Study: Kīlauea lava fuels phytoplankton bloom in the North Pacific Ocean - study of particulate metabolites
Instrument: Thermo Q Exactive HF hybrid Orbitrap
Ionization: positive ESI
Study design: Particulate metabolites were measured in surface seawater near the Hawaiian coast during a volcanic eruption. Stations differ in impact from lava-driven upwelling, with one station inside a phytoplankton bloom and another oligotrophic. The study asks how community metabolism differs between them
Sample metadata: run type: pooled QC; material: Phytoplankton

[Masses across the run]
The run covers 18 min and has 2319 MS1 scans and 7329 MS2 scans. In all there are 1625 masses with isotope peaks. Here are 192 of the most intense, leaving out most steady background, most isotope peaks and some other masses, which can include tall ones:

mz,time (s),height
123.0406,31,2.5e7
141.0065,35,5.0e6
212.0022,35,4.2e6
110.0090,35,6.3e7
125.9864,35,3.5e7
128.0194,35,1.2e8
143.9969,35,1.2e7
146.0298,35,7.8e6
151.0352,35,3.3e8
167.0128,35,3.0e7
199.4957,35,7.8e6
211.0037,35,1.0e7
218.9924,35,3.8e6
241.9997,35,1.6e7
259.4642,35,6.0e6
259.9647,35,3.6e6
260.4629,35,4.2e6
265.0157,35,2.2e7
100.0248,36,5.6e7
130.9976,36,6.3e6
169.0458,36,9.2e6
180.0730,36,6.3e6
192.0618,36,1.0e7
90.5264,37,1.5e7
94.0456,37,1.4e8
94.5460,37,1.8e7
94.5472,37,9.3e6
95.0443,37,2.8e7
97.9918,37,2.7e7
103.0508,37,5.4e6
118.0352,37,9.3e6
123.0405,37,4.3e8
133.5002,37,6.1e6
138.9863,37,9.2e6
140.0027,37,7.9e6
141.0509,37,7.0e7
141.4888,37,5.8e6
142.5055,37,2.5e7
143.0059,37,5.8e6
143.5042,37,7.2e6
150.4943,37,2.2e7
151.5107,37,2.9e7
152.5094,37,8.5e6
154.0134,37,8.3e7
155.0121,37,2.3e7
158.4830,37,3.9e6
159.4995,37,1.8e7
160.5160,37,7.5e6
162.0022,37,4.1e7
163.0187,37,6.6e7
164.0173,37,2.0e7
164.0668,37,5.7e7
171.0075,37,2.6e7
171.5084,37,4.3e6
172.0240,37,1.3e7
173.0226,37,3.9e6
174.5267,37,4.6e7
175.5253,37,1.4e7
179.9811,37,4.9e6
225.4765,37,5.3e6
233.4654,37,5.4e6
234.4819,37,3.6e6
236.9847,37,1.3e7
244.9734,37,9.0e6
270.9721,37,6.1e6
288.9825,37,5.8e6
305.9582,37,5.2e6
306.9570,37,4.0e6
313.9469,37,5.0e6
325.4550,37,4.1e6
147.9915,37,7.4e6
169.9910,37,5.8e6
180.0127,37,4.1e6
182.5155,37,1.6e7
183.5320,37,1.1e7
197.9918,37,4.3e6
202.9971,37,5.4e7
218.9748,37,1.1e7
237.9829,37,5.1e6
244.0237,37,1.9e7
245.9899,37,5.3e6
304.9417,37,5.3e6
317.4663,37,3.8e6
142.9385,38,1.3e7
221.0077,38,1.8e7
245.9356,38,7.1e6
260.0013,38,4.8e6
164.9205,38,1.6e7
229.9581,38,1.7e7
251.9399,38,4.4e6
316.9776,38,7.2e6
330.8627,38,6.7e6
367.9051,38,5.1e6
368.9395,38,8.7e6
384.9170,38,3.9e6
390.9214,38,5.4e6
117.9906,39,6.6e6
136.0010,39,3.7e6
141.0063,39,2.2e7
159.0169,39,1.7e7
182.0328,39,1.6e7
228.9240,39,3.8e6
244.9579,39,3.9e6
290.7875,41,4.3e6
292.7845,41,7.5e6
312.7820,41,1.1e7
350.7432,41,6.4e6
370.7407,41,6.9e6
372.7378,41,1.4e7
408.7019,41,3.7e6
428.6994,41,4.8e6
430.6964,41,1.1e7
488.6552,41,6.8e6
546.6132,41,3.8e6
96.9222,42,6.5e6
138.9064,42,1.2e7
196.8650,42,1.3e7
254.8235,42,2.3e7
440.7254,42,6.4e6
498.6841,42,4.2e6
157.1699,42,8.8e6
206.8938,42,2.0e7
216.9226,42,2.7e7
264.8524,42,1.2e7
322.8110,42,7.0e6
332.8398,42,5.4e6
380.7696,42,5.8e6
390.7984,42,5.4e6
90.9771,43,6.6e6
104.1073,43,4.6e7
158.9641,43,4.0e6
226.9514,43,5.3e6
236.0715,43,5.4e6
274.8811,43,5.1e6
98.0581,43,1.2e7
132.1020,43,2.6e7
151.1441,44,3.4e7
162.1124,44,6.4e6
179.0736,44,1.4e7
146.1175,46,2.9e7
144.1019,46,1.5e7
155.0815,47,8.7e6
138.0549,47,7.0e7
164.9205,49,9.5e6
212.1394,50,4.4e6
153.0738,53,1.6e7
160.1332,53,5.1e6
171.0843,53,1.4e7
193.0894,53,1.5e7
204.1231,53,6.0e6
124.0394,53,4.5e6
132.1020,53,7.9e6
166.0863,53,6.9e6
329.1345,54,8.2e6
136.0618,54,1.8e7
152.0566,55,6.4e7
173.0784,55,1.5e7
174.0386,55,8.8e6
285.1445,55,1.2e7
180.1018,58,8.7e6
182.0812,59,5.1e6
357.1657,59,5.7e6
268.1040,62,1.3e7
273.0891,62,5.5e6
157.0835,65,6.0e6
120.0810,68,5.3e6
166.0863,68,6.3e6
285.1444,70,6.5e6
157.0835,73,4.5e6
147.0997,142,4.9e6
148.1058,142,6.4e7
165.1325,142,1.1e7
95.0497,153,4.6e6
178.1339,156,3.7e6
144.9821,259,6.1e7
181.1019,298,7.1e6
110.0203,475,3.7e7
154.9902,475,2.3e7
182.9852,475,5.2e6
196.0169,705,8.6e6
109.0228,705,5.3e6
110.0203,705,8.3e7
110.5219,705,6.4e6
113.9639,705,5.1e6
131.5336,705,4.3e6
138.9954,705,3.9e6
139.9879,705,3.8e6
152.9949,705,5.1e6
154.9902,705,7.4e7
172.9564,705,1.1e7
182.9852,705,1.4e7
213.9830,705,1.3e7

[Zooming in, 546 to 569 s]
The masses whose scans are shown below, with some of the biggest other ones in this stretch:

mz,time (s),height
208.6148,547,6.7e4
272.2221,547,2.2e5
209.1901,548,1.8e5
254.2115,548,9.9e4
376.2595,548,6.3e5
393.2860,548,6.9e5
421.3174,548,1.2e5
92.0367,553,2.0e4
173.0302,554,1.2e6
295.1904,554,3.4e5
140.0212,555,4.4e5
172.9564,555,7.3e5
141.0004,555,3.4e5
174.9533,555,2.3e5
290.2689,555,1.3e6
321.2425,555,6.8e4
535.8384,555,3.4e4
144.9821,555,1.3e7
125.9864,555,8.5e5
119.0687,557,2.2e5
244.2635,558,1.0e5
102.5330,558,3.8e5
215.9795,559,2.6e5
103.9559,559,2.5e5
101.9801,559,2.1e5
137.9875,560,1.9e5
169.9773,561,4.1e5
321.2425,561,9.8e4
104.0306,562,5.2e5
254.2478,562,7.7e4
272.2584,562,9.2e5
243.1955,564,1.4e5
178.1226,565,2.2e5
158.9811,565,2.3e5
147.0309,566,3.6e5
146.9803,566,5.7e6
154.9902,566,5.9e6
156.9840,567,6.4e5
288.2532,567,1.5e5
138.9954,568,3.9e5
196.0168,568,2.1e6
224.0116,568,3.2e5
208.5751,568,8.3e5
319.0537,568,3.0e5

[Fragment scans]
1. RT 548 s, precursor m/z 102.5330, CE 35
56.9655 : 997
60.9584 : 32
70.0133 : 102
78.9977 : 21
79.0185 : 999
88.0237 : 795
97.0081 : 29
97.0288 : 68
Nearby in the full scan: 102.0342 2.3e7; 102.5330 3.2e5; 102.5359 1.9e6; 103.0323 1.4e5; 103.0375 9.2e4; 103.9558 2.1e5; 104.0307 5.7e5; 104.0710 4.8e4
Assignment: No formula scored well. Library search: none. The spectrum may be mixed.

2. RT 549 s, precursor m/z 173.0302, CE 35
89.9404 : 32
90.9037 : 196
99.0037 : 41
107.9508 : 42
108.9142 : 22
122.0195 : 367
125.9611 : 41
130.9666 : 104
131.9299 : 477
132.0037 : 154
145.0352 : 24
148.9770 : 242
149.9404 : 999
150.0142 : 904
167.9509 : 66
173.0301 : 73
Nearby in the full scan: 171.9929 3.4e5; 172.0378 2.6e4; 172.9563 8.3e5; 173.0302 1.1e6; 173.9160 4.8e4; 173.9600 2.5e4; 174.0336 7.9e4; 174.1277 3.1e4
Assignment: Reads as inorganic or metal-containing ion. This scan alone may not settle the call.

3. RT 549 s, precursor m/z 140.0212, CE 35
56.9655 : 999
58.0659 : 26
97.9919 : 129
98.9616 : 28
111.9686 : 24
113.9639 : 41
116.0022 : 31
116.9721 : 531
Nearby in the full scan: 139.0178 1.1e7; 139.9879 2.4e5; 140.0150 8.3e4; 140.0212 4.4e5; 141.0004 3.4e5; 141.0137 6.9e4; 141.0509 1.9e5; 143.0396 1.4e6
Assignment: Reads as inorganic or metal-containing ion.

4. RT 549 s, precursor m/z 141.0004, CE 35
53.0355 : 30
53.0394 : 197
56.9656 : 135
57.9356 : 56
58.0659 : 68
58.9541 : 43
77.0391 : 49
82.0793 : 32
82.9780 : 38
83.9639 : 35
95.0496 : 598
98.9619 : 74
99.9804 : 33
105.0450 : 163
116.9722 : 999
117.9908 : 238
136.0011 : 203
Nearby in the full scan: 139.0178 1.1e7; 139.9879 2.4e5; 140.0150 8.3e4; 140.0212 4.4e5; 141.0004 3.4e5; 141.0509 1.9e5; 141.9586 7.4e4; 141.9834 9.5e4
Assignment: Ion formula C6H5O2S+; adduct and structure open. Much of the strong signal is not assigned to this ion. The spectrum may be mixed.

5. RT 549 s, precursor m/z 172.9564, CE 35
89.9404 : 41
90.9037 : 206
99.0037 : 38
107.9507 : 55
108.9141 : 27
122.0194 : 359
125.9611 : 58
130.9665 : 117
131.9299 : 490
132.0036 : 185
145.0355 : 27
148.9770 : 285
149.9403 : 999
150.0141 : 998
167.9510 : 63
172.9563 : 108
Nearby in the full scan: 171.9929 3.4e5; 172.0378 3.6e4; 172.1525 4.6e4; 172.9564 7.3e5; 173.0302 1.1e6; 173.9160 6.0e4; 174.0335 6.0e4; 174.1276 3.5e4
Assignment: Reads as inorganic or metal-containing ion. This scan alone may not settle the call. The spectrum may be mixed.

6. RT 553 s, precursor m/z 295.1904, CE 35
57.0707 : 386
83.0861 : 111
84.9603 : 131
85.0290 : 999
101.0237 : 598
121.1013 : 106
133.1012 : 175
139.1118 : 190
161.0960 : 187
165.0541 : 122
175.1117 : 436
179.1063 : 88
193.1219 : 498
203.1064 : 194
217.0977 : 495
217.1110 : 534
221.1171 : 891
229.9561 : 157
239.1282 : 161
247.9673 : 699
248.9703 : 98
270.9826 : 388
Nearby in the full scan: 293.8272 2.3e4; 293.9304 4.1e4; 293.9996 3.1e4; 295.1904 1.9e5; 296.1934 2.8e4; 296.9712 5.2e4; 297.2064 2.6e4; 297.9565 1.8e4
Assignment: Likely formula C17H26O4 ([M+H]+, ion C17H27O4+).
Assigned peaks:
- m/z 239.1282 C13H19O4+
- m/z 221.1171 C13H17O3+
- m/z 193.1219 C12H17O2+
- m/z 179.1063 C11H15O2+
- m/z 175.1117 C12H15O+
- m/z 165.0541 C9H9O3+
- m/z 161.0960 C11H13O+
- m/z 139.1118 C9H15O+
- m/z 133.1012 C10H13+
- m/z 121.1013 C9H13+
- m/z 101.0237 C4H5O3+
- m/z 85.0290 C4H5O2+
- m/z 83.0861 C6H11+
- m/z 57.0707 C4H9+

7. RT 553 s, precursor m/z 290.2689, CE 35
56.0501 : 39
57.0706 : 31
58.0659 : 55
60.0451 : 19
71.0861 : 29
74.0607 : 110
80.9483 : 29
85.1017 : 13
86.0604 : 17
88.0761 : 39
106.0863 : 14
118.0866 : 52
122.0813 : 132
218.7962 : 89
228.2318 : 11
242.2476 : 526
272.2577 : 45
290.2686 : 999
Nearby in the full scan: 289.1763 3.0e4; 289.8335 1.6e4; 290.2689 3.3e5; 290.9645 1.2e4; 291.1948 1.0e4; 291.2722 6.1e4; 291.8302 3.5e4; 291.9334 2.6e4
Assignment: Likely formula C16H35NO3 ([M+H]+, ion C16H36NO3+). Class: Organonitrogen compounds.
Assigned peaks:
- m/z 290.2686 C16H36NO3+ precursor
- m/z 242.2476 C15H32NO+
- m/z 122.0813 C4H12NO3+
- m/z 118.0866 C5H12NO2+
- m/z 88.0761 C4H10NO+
- m/z 74.0607 C3H8NO+
- m/z 71.0861 C5H11+
- m/z 58.0659 C3H8N+
- m/z 57.0706 C4H9+
- m/z 56.0501 C3H6N+
Candidates for C16H35NO3 [M+H]+, with the chance of each:
- N,N-bis(2-hydroxyethyl)dodecan-1-amine oxide, CCCCCCCCCCCC[N+]([O-])(CCO)CCO, p=49%
- other, p=51%

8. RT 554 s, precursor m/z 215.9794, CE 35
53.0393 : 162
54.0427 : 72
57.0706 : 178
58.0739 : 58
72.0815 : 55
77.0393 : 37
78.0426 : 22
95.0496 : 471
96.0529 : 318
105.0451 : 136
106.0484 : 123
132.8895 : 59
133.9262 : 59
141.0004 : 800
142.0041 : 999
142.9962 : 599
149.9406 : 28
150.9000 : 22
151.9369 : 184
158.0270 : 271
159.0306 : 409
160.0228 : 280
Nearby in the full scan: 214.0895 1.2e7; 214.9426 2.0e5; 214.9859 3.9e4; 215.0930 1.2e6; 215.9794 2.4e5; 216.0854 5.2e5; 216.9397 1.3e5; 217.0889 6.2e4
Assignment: No formula scored well. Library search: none. The spectrum may be mixed.

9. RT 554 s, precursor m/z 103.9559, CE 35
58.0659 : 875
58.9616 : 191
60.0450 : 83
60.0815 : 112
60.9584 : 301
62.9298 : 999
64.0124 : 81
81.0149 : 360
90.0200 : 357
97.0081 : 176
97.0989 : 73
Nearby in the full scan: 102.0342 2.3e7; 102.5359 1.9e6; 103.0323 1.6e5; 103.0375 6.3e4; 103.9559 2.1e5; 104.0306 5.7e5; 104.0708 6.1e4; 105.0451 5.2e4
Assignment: No formula scored well. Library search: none. The spectrum may be mixed.

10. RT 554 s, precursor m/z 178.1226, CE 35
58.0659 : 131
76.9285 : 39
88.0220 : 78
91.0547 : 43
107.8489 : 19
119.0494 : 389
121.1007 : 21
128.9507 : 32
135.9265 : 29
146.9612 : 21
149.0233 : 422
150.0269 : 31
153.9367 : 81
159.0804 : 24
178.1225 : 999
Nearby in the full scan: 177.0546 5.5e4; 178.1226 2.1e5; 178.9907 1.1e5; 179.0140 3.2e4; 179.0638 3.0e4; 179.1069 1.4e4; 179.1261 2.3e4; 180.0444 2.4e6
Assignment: Best ion formula, uncertain: C11H16NO+.

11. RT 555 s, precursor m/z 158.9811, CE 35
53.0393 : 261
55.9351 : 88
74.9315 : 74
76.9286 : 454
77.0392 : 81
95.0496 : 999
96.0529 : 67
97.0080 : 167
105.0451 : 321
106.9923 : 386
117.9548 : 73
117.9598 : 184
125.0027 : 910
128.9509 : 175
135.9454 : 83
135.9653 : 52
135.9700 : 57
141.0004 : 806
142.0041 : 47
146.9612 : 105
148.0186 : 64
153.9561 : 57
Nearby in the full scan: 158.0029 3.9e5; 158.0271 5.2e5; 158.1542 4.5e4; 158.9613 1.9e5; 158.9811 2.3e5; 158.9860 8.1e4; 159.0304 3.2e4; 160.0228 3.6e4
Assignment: No formula scored well. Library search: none. The spectrum may be mixed.

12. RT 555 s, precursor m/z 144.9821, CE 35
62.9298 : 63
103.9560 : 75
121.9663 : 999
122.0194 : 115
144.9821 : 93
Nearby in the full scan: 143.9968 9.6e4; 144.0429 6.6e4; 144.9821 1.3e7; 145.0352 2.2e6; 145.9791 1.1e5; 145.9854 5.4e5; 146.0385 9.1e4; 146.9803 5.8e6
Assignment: Reads as inorganic or metal-containing ion.

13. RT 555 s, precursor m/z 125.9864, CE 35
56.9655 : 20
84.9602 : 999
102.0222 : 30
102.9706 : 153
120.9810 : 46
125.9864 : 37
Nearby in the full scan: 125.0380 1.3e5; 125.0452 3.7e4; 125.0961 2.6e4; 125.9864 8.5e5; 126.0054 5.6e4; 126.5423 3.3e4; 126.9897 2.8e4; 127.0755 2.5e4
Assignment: Reads as calcium adduct ion (CaC3H4NO2+).

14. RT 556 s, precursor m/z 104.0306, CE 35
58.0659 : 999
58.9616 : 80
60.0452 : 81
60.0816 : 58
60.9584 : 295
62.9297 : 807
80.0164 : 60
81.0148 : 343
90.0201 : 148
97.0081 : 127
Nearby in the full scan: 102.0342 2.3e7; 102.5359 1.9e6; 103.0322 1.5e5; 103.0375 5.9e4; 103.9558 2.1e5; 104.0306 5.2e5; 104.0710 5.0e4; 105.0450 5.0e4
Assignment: No formula scored well. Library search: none.

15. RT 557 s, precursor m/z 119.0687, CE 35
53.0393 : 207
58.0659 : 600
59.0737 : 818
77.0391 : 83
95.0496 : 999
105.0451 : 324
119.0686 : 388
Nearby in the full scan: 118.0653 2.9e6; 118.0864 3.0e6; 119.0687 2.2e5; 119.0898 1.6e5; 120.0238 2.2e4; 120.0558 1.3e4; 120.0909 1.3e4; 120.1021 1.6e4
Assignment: Ion formula C8H8N+; adduct and structure open. The selected precursor is its M+1 isotope peak.

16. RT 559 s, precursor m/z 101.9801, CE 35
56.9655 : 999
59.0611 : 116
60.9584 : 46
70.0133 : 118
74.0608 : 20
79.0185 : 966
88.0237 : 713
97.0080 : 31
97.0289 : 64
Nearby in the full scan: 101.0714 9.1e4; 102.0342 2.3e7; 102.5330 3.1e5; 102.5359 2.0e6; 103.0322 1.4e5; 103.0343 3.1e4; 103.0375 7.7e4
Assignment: No formula scored well. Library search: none. The spectrum may be mixed.

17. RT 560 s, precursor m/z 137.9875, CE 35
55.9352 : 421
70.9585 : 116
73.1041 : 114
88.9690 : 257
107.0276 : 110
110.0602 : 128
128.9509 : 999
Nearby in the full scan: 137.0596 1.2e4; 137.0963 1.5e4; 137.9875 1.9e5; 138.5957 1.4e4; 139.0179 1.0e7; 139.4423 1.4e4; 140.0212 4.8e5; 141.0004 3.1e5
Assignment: Reads as inorganic or metal-containing ion.

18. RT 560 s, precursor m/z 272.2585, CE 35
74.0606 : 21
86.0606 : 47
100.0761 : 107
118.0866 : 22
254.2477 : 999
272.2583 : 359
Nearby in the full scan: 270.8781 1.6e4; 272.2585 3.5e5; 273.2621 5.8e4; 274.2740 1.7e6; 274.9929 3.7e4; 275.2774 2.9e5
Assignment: Likely formula C16H33NO2 ([M+H]+, ion C16H34NO2+).
Assigned peaks:
- m/z 272.2583 C16H34NO2+ precursor
- m/z 254.2477 C16H32NO+
- m/z 100.0761 C5H10NO+
- m/z 86.0606 C4H8NO+
Candidates for C16H33NO2 [M+H]+, with the chance of each:
- CCCCCCCCCCCCN1CCOC(O)C1 (in silico), p=11%
- other, p=89%

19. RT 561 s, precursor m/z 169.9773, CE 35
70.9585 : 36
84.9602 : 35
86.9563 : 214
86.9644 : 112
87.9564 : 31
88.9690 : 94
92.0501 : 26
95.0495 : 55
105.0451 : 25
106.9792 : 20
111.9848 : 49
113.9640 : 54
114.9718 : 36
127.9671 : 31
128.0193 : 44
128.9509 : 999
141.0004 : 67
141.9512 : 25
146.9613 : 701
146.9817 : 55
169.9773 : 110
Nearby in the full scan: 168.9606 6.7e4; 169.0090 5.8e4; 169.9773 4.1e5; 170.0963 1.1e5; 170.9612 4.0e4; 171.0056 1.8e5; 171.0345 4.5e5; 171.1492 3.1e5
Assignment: Reads as inorganic or metal-containing ion.

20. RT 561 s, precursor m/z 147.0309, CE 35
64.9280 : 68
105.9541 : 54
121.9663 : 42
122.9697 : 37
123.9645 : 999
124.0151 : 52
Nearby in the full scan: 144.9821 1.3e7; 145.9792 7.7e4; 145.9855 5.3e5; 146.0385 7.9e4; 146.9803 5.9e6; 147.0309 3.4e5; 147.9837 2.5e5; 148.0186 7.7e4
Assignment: Reads as inorganic or metal-containing ion. The spectrum may be mixed.

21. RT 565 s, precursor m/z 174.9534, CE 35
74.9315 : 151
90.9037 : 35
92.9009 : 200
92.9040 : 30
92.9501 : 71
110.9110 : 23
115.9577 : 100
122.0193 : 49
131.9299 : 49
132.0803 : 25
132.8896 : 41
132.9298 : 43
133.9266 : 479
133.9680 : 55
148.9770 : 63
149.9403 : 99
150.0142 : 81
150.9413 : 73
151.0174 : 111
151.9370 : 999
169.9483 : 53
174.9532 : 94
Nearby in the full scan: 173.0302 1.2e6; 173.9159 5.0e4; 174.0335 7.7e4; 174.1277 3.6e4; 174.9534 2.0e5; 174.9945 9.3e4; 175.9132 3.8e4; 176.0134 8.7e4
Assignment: Reads as inorganic or metal-containing ion.

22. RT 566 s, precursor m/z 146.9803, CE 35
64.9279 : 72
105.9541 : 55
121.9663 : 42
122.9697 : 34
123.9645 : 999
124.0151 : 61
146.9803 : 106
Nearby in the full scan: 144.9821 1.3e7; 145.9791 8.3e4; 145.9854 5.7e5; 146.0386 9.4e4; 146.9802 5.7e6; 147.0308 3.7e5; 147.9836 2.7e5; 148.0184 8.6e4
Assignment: Reads as inorganic or metal-containing ion.

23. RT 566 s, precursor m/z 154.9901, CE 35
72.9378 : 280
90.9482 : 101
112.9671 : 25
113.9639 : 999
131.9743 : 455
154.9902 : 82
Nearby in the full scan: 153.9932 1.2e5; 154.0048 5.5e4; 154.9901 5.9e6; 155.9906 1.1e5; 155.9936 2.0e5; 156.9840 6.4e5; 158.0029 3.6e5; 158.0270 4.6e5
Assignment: Reads as inorganic or metal-containing ion.

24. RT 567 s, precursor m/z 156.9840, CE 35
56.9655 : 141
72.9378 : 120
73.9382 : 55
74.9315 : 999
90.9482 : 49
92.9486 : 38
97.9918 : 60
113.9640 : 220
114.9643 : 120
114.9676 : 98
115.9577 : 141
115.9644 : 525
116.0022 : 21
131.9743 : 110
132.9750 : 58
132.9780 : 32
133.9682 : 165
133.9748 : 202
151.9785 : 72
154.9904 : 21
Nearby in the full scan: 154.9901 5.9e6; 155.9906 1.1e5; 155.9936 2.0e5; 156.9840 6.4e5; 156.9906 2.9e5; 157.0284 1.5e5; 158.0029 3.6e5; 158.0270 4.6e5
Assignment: Reads as inorganic or metal-containing ion.

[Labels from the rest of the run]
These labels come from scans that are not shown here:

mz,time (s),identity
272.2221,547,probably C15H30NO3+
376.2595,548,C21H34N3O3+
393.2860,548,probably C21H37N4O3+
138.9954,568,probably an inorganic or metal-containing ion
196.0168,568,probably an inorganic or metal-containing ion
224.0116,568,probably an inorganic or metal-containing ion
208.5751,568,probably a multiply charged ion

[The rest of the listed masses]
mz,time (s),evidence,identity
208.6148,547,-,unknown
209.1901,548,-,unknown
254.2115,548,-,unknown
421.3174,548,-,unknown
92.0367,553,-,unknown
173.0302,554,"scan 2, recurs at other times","probably an inorganic or metal-containing ion (perhaps background, or a peak's tail)"
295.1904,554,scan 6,probably C17H26O4 [M+H]+
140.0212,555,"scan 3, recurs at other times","probably an inorganic or metal-containing ion (perhaps background, or a peak's tail)"
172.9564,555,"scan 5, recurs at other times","probably an inorganic or metal-containing ion (perhaps background, or a peak's tail)"
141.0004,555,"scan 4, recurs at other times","probably C6H5O2S+ (the spectrum may be mixed) (perhaps background, or a peak's tail)"
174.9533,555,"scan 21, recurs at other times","probably an inorganic or metal-containing ion (perhaps background, or a peak's tail)"
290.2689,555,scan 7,probably C16H35NO3 [M+H]+
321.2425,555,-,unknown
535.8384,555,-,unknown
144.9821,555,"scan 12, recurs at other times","probably an inorganic or metal-containing ion (perhaps background, or a peak's tail)"
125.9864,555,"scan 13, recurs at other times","probably a calcium adduct ion (perhaps background, or a peak's tail)"
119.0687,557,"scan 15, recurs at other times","perhaps an isotope peak of C8H8N+ (perhaps background, or a peak's tail)"
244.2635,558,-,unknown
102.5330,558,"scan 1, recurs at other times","unknown (perhaps background, or a peak's tail)"
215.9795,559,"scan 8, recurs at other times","unknown (perhaps background, or a peak's tail)"
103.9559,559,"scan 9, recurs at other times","unknown (perhaps background, or a peak's tail)"
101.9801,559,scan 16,unknown
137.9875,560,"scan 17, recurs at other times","probably an inorganic or metal-containing ion (perhaps background, or a peak's tail)"
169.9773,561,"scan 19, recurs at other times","probably an inorganic or metal-containing ion (perhaps background, or a peak's tail)"
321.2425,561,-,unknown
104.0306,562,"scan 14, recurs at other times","unknown (perhaps background, or a peak's tail)"
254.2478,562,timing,probably [M+H-H2O]+ of the molecule that gives 272.2584 (C16H33NO2)
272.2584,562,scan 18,probably C16H33NO2 [M+H]+
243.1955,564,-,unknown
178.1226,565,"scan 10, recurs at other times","tentatively C11H16NO+ (perhaps background, or a peak's tail)"
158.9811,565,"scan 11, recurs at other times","unknown (perhaps background, or a peak's tail)"
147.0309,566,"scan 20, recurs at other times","probably an inorganic or metal-containing ion (perhaps background, or a peak's tail)"
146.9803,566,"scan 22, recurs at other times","probably an inorganic or metal-containing ion (perhaps background, or a peak's tail)"
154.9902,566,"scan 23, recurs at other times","probably an inorganic or metal-containing ion (perhaps background, or a peak's tail)"
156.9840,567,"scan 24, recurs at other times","probably an inorganic or metal-containing ion (perhaps background, or a peak's tail)"
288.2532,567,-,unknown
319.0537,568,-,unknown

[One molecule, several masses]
- At 562 s, 2 masses probably come from one molecule, C16H33NO2: 272.2584 [M+H]+ and 254.2478 [M+H-H2O]+.